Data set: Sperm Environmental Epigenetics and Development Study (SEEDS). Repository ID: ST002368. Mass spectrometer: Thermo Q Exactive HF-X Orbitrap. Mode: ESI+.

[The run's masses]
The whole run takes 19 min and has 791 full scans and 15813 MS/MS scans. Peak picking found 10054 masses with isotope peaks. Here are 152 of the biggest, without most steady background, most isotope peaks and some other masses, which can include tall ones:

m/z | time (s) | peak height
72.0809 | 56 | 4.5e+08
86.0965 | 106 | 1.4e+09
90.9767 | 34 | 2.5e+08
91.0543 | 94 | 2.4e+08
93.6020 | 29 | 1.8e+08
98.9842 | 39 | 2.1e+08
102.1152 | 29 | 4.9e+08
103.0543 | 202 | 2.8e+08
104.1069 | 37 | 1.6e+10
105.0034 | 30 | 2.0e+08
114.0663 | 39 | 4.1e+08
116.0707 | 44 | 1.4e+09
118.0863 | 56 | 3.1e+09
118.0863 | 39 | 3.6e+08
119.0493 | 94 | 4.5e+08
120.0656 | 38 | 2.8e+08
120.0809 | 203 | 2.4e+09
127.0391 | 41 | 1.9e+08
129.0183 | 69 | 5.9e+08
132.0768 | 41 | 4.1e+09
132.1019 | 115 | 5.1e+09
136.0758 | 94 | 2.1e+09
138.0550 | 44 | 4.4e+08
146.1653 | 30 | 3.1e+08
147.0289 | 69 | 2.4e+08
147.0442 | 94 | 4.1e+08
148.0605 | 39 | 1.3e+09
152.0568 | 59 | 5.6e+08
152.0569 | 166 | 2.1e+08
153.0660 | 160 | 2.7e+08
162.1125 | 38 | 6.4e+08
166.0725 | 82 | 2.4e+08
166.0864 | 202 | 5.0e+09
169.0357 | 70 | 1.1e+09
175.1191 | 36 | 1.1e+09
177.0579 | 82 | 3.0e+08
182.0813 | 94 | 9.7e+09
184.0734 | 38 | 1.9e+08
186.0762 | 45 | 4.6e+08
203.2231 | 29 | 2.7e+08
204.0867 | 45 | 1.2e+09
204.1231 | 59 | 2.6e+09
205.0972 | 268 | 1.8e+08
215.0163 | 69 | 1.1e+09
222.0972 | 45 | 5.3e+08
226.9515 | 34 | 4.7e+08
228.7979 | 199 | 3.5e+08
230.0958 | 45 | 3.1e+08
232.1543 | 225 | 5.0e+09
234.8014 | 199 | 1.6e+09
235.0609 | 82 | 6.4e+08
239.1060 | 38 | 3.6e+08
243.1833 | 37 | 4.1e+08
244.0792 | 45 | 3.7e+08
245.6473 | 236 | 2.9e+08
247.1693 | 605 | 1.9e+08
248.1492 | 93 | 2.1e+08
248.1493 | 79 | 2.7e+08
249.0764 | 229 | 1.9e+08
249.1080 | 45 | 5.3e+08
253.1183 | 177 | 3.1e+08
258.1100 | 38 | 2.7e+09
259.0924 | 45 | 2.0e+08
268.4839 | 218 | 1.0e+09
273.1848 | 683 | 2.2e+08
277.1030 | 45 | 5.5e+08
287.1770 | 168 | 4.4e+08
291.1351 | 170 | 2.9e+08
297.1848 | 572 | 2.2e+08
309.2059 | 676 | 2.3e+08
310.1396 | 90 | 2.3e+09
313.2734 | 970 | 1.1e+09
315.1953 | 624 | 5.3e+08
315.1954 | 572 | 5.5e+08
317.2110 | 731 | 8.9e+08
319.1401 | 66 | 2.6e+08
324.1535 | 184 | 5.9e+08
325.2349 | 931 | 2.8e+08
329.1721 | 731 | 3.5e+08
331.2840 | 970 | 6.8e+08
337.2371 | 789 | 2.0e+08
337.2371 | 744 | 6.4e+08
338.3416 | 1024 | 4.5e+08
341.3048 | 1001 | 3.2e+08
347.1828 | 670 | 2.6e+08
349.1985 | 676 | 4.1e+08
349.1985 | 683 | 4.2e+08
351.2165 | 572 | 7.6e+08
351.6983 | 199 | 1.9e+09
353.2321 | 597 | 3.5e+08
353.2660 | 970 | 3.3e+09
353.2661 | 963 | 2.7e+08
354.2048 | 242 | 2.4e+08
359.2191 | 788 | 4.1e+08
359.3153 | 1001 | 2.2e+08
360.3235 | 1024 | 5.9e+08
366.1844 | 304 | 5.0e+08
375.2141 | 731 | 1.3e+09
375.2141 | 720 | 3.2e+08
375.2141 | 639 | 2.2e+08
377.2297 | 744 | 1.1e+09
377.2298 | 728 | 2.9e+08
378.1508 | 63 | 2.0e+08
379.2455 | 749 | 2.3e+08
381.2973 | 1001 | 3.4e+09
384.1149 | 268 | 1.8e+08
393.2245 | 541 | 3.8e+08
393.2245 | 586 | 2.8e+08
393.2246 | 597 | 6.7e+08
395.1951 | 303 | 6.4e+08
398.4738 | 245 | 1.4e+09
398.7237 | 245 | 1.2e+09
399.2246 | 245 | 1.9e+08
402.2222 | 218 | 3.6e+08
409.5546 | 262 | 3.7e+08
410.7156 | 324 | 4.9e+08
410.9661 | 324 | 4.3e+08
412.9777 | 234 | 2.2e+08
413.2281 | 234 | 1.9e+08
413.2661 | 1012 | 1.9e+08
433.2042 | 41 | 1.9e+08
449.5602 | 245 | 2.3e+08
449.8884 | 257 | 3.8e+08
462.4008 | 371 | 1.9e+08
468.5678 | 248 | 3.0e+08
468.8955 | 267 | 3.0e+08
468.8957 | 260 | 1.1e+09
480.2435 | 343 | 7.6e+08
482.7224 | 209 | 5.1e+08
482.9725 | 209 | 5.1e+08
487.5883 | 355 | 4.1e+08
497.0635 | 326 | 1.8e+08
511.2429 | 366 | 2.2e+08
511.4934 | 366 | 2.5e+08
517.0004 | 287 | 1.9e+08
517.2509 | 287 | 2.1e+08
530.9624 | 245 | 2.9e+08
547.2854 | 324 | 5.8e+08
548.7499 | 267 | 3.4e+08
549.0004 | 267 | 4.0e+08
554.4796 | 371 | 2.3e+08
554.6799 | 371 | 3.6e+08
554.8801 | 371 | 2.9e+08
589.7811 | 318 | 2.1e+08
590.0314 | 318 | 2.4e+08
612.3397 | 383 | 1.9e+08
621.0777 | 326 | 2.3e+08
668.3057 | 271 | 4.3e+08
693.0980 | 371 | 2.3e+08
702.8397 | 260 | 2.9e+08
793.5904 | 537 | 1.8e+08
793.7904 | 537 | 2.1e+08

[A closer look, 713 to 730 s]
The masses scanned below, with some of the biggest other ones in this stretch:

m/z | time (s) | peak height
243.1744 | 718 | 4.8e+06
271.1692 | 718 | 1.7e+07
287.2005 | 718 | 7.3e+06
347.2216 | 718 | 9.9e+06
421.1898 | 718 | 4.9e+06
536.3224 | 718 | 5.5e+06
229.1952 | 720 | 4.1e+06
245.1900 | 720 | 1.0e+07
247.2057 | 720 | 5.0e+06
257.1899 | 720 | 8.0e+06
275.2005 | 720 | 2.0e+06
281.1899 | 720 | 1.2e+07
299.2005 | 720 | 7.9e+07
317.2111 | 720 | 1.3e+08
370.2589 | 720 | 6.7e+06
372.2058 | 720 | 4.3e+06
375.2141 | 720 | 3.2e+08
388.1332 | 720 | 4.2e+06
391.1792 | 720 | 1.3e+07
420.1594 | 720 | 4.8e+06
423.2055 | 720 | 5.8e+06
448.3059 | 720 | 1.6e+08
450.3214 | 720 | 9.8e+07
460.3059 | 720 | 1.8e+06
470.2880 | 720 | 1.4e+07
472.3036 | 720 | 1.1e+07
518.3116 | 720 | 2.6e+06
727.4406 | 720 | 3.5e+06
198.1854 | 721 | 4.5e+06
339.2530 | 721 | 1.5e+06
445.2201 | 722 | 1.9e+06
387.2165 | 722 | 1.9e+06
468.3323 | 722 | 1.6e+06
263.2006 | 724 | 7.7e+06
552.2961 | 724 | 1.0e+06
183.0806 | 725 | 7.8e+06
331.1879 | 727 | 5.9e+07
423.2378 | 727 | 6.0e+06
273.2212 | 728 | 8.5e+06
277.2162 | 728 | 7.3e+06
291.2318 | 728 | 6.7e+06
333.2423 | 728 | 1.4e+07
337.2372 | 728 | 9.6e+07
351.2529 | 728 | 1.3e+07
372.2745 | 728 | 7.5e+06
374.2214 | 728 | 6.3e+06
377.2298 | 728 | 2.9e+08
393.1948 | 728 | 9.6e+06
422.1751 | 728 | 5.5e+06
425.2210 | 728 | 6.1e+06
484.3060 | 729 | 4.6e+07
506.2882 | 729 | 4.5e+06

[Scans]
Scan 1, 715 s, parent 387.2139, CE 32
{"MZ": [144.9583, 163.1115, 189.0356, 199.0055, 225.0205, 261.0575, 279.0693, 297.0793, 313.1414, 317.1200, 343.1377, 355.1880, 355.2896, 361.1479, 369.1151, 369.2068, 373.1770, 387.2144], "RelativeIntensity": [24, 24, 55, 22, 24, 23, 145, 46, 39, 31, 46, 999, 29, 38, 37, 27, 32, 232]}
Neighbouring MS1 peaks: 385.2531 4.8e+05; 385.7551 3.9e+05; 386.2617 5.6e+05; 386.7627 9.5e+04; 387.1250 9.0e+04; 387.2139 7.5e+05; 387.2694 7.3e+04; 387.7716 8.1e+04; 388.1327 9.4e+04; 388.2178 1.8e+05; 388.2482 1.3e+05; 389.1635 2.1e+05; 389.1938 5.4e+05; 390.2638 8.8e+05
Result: Ion formula C21H32NaO5+; adduct and structure open. This scan alone may not settle the call. Estimated probability 0.90.
Fragment ions: m/z 355.1880 C20H28NaO4+ loss of CH4O; m/z 387.2144 C21H32NaO5+ precursor

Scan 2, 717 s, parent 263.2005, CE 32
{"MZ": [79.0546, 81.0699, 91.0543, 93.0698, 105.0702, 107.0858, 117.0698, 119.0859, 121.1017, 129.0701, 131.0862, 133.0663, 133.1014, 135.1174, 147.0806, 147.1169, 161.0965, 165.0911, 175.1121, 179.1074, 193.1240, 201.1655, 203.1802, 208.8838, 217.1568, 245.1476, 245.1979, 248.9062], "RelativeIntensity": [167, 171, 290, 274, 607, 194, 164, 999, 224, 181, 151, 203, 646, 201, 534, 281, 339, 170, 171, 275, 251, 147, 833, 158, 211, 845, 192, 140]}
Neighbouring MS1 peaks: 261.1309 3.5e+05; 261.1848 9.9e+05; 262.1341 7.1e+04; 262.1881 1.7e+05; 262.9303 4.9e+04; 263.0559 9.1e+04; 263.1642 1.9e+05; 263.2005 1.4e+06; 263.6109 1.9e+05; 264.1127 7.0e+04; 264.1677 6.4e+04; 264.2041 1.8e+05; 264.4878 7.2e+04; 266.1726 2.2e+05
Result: Neutral losses: C2H4O2 to 203.1802. Low-mass fragments fit 147.1169 C11H15+, 135.1174 C10H15+, 133.1014 C10H13+, 131.0862 C10H11+, 121.1017 C9H13+, 119.0859 C9H11+, 117.0698 C9H9+, 107.0858 C8H11+, 105.0702 C8H9+, 93.0698 C7H9+, 91.0543 C7H7+, 81.0699 C6H9+, 79.0546 C6H7+. Commonly read as 91.0543 (benzyl or tropylium), though other structures fit.

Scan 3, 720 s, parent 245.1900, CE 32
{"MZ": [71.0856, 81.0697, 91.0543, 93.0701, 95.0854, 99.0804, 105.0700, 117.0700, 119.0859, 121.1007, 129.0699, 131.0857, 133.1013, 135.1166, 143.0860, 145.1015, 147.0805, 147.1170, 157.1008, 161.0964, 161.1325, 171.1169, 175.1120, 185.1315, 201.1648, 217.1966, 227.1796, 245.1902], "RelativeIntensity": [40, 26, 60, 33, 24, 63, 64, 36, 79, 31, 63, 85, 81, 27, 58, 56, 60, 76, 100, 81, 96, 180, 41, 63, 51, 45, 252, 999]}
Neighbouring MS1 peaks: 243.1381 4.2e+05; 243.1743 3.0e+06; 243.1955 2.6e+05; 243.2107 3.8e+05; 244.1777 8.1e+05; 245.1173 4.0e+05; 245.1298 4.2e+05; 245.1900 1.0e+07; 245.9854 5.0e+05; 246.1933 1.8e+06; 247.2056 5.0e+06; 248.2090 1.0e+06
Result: Ion formula C17H25O+; adduct and structure open. Estimated probability 1.00.
Fragment ions: m/z 71.0856 C5H11+; m/z 81.0697 C6H9+; m/z 91.0543 C7H7+; m/z 93.0701 C7H9+; m/z 95.0854 C7H11+; m/z 99.0804 C6H11O+; m/z 105.0700 C8H9+; m/z 117.0700 C9H9+; m/z 119.0859 C9H11+; m/z 121.1007 C9H13+; m/z 129.0699 C10H9+; m/z 131.0857 C10H11+; m/z 133.1013 C10H13+; m/z 135.1166 C10H15+; m/z 143.0860 C11H11+; m/z 145.1015 C11H13+; m/z 147.0805 C10H11O+ loss of C7H14; m/z 147.1170 C11H15+ loss of C6H10O; m/z 157.1008 C12H13+ loss of C5H12O; m/z 161.0964 C11H13O+ loss of C6H12; m/z 161.1325 C12H17+ loss of C5H8O; m/z 171.1169 C13H15+ loss of C4H10O; m/z 175.1120 C12H15O+ loss of C5H10; m/z 201.1648 C15H21+ loss of C2H4O; m/z 227.1796 C17H23+ loss of H2O; m/z 245.1902 C17H25O+ precursor

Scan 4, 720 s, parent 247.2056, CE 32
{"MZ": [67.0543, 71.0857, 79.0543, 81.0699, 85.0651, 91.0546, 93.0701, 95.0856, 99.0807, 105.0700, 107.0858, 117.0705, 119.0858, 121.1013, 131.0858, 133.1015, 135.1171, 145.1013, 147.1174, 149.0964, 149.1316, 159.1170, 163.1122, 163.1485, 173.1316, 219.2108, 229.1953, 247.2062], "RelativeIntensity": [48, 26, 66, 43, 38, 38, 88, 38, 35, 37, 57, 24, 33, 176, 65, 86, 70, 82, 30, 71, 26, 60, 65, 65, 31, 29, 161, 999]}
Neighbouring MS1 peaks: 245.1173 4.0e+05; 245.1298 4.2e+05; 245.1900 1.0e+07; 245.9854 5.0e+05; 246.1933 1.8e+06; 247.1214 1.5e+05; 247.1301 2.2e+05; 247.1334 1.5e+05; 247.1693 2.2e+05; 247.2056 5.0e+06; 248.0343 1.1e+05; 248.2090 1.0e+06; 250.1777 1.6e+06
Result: Ion formula C17H27O+; adduct and structure open. Estimated probability 1.00.
Fragment ions: m/z 67.0543 C5H7+; m/z 71.0857 C5H11+; m/z 79.0543 C6H7+; m/z 81.0699 C6H9+; m/z 85.0651 C5H9O+; m/z 91.0546 C7H7+; m/z 93.0701 C7H9+; m/z 95.0856 C7H11+; m/z 99.0807 C6H11O+; m/z 105.0700 C8H9+; m/z 107.0858 C8H11+; m/z 117.0705 C9H9+; m/z 119.0858 C9H11+; m/z 121.1013 C9H13+; m/z 131.0858 C10H11+; m/z 133.1015 C10H13+; m/z 135.1171 C10H15+; m/z 145.1013 C11H13+; m/z 147.1174 C11H15+; m/z 149.0964 C10H13O+ loss of C7H14; m/z 159.1170 C12H15+ loss of C5H12O; m/z 163.1122 C11H15O+ loss of C6H12; m/z 163.1485 C12H19+ loss of C5H8O; m/z 219.2108 C16H27+ loss of CO; m/z 229.1953 C17H25+ loss of H2O; m/z 247.2062 C17H27O+ precursor

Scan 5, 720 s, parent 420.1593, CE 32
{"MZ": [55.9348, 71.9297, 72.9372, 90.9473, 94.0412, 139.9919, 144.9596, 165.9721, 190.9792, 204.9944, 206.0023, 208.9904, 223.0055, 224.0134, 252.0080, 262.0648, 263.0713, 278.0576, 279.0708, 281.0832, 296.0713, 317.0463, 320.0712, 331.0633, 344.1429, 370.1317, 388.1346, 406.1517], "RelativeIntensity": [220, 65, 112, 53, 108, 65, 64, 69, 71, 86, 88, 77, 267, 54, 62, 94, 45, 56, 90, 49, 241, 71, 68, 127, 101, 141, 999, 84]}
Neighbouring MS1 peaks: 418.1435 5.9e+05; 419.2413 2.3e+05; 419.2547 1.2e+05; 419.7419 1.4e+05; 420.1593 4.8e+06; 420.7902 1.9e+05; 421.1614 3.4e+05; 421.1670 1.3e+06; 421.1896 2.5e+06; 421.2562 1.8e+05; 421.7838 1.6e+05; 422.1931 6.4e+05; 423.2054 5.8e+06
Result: Likely iron adduct ion: FeC18H35NO4Cl+. Estimated probability 0.81.

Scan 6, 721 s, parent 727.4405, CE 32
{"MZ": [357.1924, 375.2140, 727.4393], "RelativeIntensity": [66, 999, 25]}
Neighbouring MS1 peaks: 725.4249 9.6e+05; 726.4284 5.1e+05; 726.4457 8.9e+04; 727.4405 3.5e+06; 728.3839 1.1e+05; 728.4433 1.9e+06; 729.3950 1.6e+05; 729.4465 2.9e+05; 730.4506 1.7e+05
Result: Best ion formula, uncertain: C40H64NaO10+. This scan alone may not settle the call. Estimated probability 0.79.
Fragment ions: m/z 357.1924 C18H29O7+; m/z 375.2140 C20H32NaO5+; m/z 727.4393 C40H64NaO10+ precursor

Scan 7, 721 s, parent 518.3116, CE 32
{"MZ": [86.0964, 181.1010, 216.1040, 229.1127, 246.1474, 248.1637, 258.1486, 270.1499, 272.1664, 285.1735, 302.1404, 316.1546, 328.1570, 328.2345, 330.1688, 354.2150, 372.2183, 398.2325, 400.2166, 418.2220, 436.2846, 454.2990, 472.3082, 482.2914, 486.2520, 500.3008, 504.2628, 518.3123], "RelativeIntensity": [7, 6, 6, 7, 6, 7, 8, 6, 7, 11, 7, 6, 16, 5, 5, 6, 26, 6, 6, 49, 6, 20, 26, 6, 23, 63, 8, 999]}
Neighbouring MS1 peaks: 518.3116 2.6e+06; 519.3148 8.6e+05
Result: Best ion formula, uncertain: C29H44NO7+. Estimated probability 0.81.
Fragment ions: m/z 86.0964 C5H12N+; m/z 181.1010 C14H13+; m/z 258.1486 C16H20NO2+; m/z 270.1499 C17H20NO2+; m/z 285.1735 C18H23NO2+•; m/z 316.1546 C18H22NO4+; m/z 372.2183 C22H30NO4+; m/z 398.2325 C24H32NO4+; m/z 418.2220 C23H32NO6+; m/z 436.2846 C28H38NO3+; m/z 482.2914 C29H40NO5+ loss of 2 H2O; m/z 500.3008 C29H42NO6+ loss of H2O; m/z 518.3123 C29H44NO7+ precursor

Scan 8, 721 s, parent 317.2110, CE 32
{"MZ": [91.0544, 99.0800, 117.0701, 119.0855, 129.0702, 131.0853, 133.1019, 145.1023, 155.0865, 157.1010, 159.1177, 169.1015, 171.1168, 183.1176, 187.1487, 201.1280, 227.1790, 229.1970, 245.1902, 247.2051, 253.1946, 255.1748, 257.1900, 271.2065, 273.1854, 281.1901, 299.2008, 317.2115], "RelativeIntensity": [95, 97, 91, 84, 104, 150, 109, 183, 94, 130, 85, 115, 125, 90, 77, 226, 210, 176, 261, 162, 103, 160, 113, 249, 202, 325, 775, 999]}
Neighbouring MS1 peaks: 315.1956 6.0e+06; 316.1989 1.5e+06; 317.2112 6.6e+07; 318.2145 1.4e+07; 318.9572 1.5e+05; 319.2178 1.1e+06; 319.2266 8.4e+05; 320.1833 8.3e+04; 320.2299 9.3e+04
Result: Ion formula C20H29O3+; adduct and structure open. Estimated probability 1.00.
Fragment ions: m/z 91.0544 C7H7+; m/z 99.0800 C6H11O+; m/z 117.0701 C9H9+; m/z 119.0855 C9H11+; m/z 129.0702 C10H9+; m/z 131.0853 C10H11+; m/z 133.1019 C10H13+; m/z 145.1023 C11H13+; m/z 155.0865 C12H11+; m/z 157.1010 C12H13+; m/z 159.1177 C12H15+; m/z 169.1015 C13H13+; m/z 171.1168 C13H15+; m/z 183.1176 C14H15+; m/z 187.1487 C14H19+; m/z 201.1280 C14H17O+; m/z 227.1790 C17H23+ loss of C3H6O3; m/z 245.1902 C17H25O+ loss of C3H4O2; m/z 247.2051 C17H27O+ loss of C3H2O2; m/z 253.1946 C19H25+ loss of CH2O2 + H2O; m/z 255.1748 C18H23O+ loss of C2H6O2; m/z 257.1900 C18H25O+ loss of C2H4O2; m/z 271.2065 C19H27O+ loss of CH2O2; m/z 273.1854 C18H25O2+ loss of C2H4O; m/z 281.1901 C20H25O+ loss of 2 H2O; m/z 299.2008 C20H27O2+ loss of H2O; m/z 317.2115 C20H29O3+ precursor

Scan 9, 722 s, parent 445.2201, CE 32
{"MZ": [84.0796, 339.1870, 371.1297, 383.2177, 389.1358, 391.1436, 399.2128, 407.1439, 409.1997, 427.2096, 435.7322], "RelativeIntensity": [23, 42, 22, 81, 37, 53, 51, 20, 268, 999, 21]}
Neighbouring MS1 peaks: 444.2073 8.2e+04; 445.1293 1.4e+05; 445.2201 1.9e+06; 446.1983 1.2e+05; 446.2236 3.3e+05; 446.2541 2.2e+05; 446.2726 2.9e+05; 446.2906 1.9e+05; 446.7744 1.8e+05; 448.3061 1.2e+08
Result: Neutral losses: H2O to 427.2096, 2 H2O to 409.1997.

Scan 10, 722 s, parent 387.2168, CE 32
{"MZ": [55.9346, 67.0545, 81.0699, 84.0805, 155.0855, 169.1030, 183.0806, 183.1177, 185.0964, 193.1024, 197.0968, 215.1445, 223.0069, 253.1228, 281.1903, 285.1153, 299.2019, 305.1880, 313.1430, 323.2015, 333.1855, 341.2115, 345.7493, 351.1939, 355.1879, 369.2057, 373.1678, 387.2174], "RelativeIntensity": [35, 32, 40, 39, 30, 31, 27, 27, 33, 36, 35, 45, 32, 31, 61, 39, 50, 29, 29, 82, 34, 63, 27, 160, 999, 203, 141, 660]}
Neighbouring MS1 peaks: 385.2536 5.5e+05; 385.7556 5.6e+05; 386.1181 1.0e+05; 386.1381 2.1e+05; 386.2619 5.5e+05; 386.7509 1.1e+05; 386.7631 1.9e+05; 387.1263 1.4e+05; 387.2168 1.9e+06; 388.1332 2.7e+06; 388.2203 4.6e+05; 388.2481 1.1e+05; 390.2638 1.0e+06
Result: Best ion formula, uncertain: C23H31O5+. This scan alone may not settle the call.

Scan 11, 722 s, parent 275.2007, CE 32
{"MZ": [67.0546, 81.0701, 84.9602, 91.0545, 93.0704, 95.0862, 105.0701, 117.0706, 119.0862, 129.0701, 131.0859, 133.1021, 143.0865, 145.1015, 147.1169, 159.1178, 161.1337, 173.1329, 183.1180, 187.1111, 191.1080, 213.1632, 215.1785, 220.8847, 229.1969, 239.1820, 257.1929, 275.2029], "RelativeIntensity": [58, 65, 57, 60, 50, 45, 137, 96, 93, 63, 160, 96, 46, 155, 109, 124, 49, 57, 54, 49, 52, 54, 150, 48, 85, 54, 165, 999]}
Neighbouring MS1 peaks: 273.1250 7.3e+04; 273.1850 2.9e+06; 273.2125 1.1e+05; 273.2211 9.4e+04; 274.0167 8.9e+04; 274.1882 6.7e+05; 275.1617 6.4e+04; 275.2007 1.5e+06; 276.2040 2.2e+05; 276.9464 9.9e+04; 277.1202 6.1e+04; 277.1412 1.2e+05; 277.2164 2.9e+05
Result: Low-mass fragments fit 173.1329 C13H17+, 147.1169 C11H15+, 145.1015 C11H13+, 131.0859 C10H11+, 129.0701 C10H9+, 119.0862 C9H11+, 117.0706 C9H9+, 105.0701 C8H9+, 95.0862 C7H11+, 93.0704 C7H9+, 91.0545 C7H7+, 81.0701 C6H9+, 67.0546 C5H7+. Commonly read as 91.0545 (benzyl or tropylium), though other structures fit.

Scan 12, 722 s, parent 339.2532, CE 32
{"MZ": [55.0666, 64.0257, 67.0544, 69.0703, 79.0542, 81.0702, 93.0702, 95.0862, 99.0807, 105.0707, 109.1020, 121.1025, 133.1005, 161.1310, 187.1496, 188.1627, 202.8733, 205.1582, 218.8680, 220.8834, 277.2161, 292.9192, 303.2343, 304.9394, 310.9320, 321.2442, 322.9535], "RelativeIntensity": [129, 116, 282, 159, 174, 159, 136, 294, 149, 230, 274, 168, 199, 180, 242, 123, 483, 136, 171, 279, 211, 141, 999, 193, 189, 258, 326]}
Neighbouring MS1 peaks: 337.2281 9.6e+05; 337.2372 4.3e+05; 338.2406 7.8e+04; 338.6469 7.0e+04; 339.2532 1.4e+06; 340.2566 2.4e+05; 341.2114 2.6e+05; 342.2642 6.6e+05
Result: Ion formula C20H35O4+; adduct and structure open.

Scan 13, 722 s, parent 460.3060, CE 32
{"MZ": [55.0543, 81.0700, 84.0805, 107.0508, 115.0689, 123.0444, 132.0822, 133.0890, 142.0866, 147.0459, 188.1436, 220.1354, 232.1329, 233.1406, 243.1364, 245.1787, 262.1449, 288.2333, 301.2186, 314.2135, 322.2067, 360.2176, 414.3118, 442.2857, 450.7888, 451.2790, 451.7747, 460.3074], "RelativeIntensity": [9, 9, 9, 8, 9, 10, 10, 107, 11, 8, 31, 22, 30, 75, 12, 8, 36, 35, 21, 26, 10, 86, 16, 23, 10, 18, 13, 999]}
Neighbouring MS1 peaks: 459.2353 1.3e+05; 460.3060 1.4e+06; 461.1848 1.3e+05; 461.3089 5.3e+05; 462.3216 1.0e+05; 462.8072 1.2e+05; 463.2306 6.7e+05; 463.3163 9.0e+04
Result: Low-mass fragments fit 142.0866 C7H12NO2+, 123.0444 C7H7O2+, 84.0805 C5H10N+, 81.0700 C6H9+, 55.0543 C4H7+.

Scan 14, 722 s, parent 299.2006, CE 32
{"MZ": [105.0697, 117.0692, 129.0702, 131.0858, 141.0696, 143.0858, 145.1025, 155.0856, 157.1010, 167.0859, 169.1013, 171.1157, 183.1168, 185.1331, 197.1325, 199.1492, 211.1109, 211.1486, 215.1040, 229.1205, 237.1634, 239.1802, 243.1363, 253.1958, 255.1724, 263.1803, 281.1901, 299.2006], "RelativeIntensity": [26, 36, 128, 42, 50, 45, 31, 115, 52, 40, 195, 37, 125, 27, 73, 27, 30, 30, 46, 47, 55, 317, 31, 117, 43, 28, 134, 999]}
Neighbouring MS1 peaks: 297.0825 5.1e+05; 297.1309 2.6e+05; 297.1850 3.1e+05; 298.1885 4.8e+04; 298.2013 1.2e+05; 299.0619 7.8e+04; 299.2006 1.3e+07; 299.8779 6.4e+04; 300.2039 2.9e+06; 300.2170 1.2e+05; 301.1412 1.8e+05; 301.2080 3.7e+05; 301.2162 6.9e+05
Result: Ion formula C20H27O2+; adduct and structure open. Estimated probability 1.00.
Fragment ions: m/z 105.0697 C8H9+; m/z 117.0692 C9H9+; m/z 129.0702 C10H9+; m/z 131.0858 C10H11+; m/z 141.0696 C11H9+; m/z 143.0858 C11H11+; m/z 155.0856 C12H11+; m/z 157.1010 C12H13+; m/z 167.0859 C13H11+; m/z 169.1013 C13H13+; m/z 183.1168 C14H15+; m/z 185.1331 C14H17+; m/z 197.1325 C15H17+; m/z 199.1492 C15H19+; m/z 211.1486 C16H19+ loss of C4H8O2; m/z 237.1634 C18H21+ loss of C2H6O2; m/z 239.1802 C18H23+ loss of C2H4O2; m/z 253.1958 C19H25+ loss of CH2O2; m/z 263.1803 C20H23+ loss of 2 H2O; m/z 281.1901 C20H25O+ loss of H2O; m/z 299.2006 C20H27O2+ precursor

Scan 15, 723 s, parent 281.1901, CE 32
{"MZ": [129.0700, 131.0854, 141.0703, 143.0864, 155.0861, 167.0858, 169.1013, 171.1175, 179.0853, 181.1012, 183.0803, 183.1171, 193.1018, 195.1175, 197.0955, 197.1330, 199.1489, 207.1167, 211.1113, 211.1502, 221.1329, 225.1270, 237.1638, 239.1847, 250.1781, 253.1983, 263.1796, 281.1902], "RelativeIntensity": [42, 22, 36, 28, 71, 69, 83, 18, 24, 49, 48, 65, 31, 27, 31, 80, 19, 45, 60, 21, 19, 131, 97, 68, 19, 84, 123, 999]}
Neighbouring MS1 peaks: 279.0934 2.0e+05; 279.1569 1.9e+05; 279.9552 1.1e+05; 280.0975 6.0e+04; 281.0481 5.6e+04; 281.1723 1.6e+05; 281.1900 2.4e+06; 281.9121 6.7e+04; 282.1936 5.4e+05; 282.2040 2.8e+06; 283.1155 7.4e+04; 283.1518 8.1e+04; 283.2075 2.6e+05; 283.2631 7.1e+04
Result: Ion formula C20H25O+; adduct and structure open. Estimated probability 0.97.
Fragment ions: m/z 129.0700 C10H9+; m/z 131.0854 C10H11+; m/z 141.0703 C11H9+; m/z 143.0864 C11H11+; m/z 155.0861 C12H11+; m/z 167.0858 C13H11+; m/z 169.1013 C13H13+; m/z 171.1175 C13H15+; m/z 179.0853 C14H11+; m/z 181.1012 C14H13+; m/z 183.0803 C13H11O+ loss of C7H14; m/z 183.1171 C14H15+ loss of C6H10O; m/z 193.1018 C15H13+ loss of C5H12O; m/z 195.1175 C15H15+ loss of C5H10O; m/z 197.0955 C14H13O+ loss of C6H12; m/z 197.1330 C15H17+ loss of C5H8O; m/z 199.1489 C15H19+ loss of C5H6O; m/z 207.1167 C16H15+ loss of C4H10O; m/z 211.1113 C15H15O+ loss of C5H10; m/z 221.1329 C17H17+ loss of C3H8O; m/z 225.1270 C16H17O+ loss of C4H8; m/z 237.1638 C18H21+ loss of C2H4O; m/z 263.1796 C20H23+ loss of H2O; m/z 281.1902 C20H25O+ precursor

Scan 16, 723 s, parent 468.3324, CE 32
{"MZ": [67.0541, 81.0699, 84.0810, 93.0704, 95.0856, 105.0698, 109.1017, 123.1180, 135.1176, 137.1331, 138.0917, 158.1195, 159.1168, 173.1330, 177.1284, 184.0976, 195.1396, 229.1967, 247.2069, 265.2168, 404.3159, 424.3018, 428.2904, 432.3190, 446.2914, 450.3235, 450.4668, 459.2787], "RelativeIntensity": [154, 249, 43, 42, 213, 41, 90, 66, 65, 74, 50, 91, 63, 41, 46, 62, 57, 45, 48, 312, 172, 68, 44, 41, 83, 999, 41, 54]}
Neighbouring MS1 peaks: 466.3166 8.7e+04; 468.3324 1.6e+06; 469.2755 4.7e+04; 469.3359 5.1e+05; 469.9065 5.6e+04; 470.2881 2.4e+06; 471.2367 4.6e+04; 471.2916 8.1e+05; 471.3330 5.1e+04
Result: Best ion formula, uncertain: C26H46NO6+. Estimated probability 0.66.
Fragment ions: m/z 67.0541 C5H7+; m/z 81.0699 C6H9+; m/z 84.0810 C5H10N+; m/z 93.0704 C7H9+; m/z 95.0856 C7H11+; m/z 105.0698 C8H9+; m/z 109.1017 C8H13+; m/z 123.1180 C9H15+; m/z 135.1176 C10H15+; m/z 137.1331 C10H17+; m/z 138.0917 C8H12NO+; m/z 159.1168 C12H15+; m/z 173.1330 C13H17+; m/z 177.1284 C12H17O+; m/z 184.0976 C9H14NO3+; m/z 265.2168 C17H29O2+; m/z 404.3159 C25H42NO3+ loss of CH2O2 + H2O; m/z 450.3235 C26H44NO5+ loss of H2O

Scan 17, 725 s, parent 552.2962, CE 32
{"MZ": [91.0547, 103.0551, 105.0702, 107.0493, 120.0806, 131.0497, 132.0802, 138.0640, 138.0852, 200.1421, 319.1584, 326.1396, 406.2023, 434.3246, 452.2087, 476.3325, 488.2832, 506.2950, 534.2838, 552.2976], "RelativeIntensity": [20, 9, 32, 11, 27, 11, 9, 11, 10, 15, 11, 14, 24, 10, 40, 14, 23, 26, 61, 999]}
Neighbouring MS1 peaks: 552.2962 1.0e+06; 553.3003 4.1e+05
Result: Best ion formula, uncertain: C32H42NO7+. Estimated probability 0.79.
Candidates for C32H41NO7 [M+H]+, with the chance of each: Pyrrospirone M, CC(=O)C1C2C(Oc3ccc(cc3)CC3(O)CC4(CC(O)C(C)(C=O)C2C4=O)C(=O)N3)C2C(C)CC(C)CC12C (12%); not listed (88%)
Fragment ions: m/z 91.0547 C7H7+; m/z 103.0551 C8H7+; m/z 105.0702 C8H9+; m/z 107.0493 C7H7O+; m/z 120.0806 C8H10N+; m/z 131.0497 C9H7O+; m/z 132.0802 C9H10N+; m/z 326.1396 C19H20NO4+; m/z 406.2023 C25H28NO4+; m/z 452.2087 C26H30NO6+; m/z 534.2838 C32H40NO6+ loss of H2O; m/z 552.2976 C32H42NO7+ precursor

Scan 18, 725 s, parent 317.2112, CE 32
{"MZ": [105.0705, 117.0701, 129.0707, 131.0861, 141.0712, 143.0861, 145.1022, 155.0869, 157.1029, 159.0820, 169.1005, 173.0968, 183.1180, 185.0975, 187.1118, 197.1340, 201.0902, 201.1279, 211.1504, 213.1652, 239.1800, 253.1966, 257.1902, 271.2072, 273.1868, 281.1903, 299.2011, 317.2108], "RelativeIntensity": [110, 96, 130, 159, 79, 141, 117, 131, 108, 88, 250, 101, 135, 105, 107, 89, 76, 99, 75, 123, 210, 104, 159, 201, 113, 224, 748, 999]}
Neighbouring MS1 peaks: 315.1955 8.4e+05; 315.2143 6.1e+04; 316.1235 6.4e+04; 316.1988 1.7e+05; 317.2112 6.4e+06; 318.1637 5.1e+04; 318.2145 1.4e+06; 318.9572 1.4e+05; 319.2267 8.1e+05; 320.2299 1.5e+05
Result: Ion formula C20H29O3+; adduct and structure open. Estimated probability 1.00.
Candidates, with the chance of each: Prostaglandin E2, CCCCCC(O)C=CC1C(O)CC(=O)C1CC=CCCCC(=O)O as [M+H-2H2O]+ (35%); CCCCC=CC=CC1C(=O)CC(O)C1CC=CCCCC(=O)O as [M+H-H2O]+ (14%); Prostaglandin J2, CCCCCC(O)C=CC1C(=O)C=CC1CC=CCCCC(=O)O as [M+H-H2O]+ (12%); CCCCCC(O)C=CC1C(=O)CC2OC(=O)CCCC=CCC21 as [M+H-H2O]+ (9%); not listed (30%)
Fragment ions: m/z 105.0705 C8H9+; m/z 117.0701 C9H9+; m/z 129.0707 C10H9+; m/z 131.0861 C10H11+; m/z 143.0861 C11H11+; m/z 145.1022 C11H13+; m/z 169.1005 C13H13+; m/z 173.0968 C12H13O+; m/z 183.1180 C14H15+; m/z 187.1118 C13H15O+; m/z 201.1279 C14H17O+; m/z 239.1800 C18H23+ loss of C2H6O3; m/z 257.1902 C18H25O+ loss of C2H4O2; m/z 281.1903 C20H25O+ loss of 2 H2O; m/z 299.2011 C20H27O2+ loss of H2O; m/z 317.2108 C20H29O3+ precursor

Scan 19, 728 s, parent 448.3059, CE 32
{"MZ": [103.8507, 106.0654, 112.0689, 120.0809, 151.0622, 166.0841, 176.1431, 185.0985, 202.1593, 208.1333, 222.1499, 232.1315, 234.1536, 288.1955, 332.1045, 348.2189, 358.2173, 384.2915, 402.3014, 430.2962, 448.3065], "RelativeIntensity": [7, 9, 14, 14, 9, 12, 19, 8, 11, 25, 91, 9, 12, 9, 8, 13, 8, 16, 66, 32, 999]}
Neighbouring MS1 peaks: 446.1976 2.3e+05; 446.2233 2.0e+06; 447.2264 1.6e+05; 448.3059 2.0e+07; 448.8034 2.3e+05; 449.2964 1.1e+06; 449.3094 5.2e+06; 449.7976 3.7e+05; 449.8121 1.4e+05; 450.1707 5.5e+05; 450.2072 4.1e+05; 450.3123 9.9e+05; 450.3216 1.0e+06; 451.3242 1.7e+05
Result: Ion formula C26H42NO5+; adduct and structure open. Estimated probability 0.96.
Fragment ions: m/z 106.0654 C7H8N+; m/z 120.0809 C8H10N+; m/z 151.0622 C8H9NO2+•; m/z 176.1431 C12H18N+; m/z 202.1593 C14H20N+; m/z 208.1333 C12H18NO2+; m/z 222.1499 C13H20NO2+; m/z 288.1955 C18H26NO2+; m/z 384.2915 C25H38NO2+ loss of CH2O2 + H2O; m/z 402.3014 C25H40NO3+ loss of CH2O2; m/z 430.2962 C26H40NO4+ loss of H2O; m/z 448.3065 C26H42NO5+ precursor

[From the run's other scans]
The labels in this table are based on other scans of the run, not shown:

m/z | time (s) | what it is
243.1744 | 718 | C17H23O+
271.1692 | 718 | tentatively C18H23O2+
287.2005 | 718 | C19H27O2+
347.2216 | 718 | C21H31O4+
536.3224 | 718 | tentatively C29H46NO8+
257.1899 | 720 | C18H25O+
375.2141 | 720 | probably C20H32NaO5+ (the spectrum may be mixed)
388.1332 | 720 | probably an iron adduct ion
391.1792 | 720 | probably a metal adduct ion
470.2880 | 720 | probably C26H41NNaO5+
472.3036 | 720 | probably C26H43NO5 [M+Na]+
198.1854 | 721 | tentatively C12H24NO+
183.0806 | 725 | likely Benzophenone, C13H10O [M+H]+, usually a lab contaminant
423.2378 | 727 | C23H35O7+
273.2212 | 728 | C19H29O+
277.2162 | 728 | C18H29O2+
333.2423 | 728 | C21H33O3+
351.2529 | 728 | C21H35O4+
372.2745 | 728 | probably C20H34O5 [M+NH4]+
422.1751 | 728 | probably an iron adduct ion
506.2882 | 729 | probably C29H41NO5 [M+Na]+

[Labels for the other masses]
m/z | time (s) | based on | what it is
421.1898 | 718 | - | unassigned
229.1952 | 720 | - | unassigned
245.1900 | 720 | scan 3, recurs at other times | C17H25O+ (perhaps background, or a peak's tail)
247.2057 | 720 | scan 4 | C17H27O+
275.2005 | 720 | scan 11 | unassigned
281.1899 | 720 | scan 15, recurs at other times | C20H25O+ (perhaps background, or a peak's tail)
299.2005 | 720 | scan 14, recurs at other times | C20H27O2+ (perhaps background, or a peak's tail)
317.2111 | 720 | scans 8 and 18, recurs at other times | C20H29O3+ (perhaps background, or a peak's tail)
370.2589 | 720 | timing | probably [M+NH4]+ of the molecule that gives 375.2141 (C20H32O5)
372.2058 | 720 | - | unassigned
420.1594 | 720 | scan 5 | probably an iron adduct ion
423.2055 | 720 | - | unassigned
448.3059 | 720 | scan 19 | C26H42NO5+
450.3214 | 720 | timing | probably [M+H]+ of the molecule that gives 472.3036 (C26H43NO5)
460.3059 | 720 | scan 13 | unassigned
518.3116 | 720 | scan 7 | tentatively C29H44NO7+
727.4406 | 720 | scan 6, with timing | probably [2M+Na]+ of the molecule that gives 375.2141 (C20H32O5)
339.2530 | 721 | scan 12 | probably C20H35O4+
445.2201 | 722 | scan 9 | unassigned
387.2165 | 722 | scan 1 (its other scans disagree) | probably C21H32NaO5+
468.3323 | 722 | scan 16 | tentatively C26H46NO6+
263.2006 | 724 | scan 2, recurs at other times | unassigned (perhaps background, or a peak's tail)
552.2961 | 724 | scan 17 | tentatively C32H42NO7+
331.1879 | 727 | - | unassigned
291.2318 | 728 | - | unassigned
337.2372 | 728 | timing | probably [M+H-H2O]+ of the molecule that gives 372.2745 (C20H34O5)
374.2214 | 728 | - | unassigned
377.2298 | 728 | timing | probably [M+Na]+ of the molecule that gives 372.2745 (C20H34O5)
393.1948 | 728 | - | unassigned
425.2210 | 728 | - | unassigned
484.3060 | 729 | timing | probably [M+H]+ of the molecule that gives 506.2882 (C29H41NO5)

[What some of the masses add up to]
- At 720 s, 2 masses probably come from one molecule, C26H43NO5: 472.3036 [M+Na]+ and 450.3214 [M+H]+.
- At 720 s, 3 masses probably come from one molecule, C20H32O5: 375.2141 [M+Na]+, 370.2589 [M+NH4]+ and 727.4406 [2M+Na]+.
- At 728 s, 3 masses probably come from one molecule, C20H34O5: 372.2745 [M+NH4]+, 377.2298 [M+Na]+ and 337.2372 [M+H-H2O]+.
- At 729 s, 2 masses probably come from one molecule, C29H41NO5: 506.2882 [M+Na]+ and 484.3060 [M+H]+.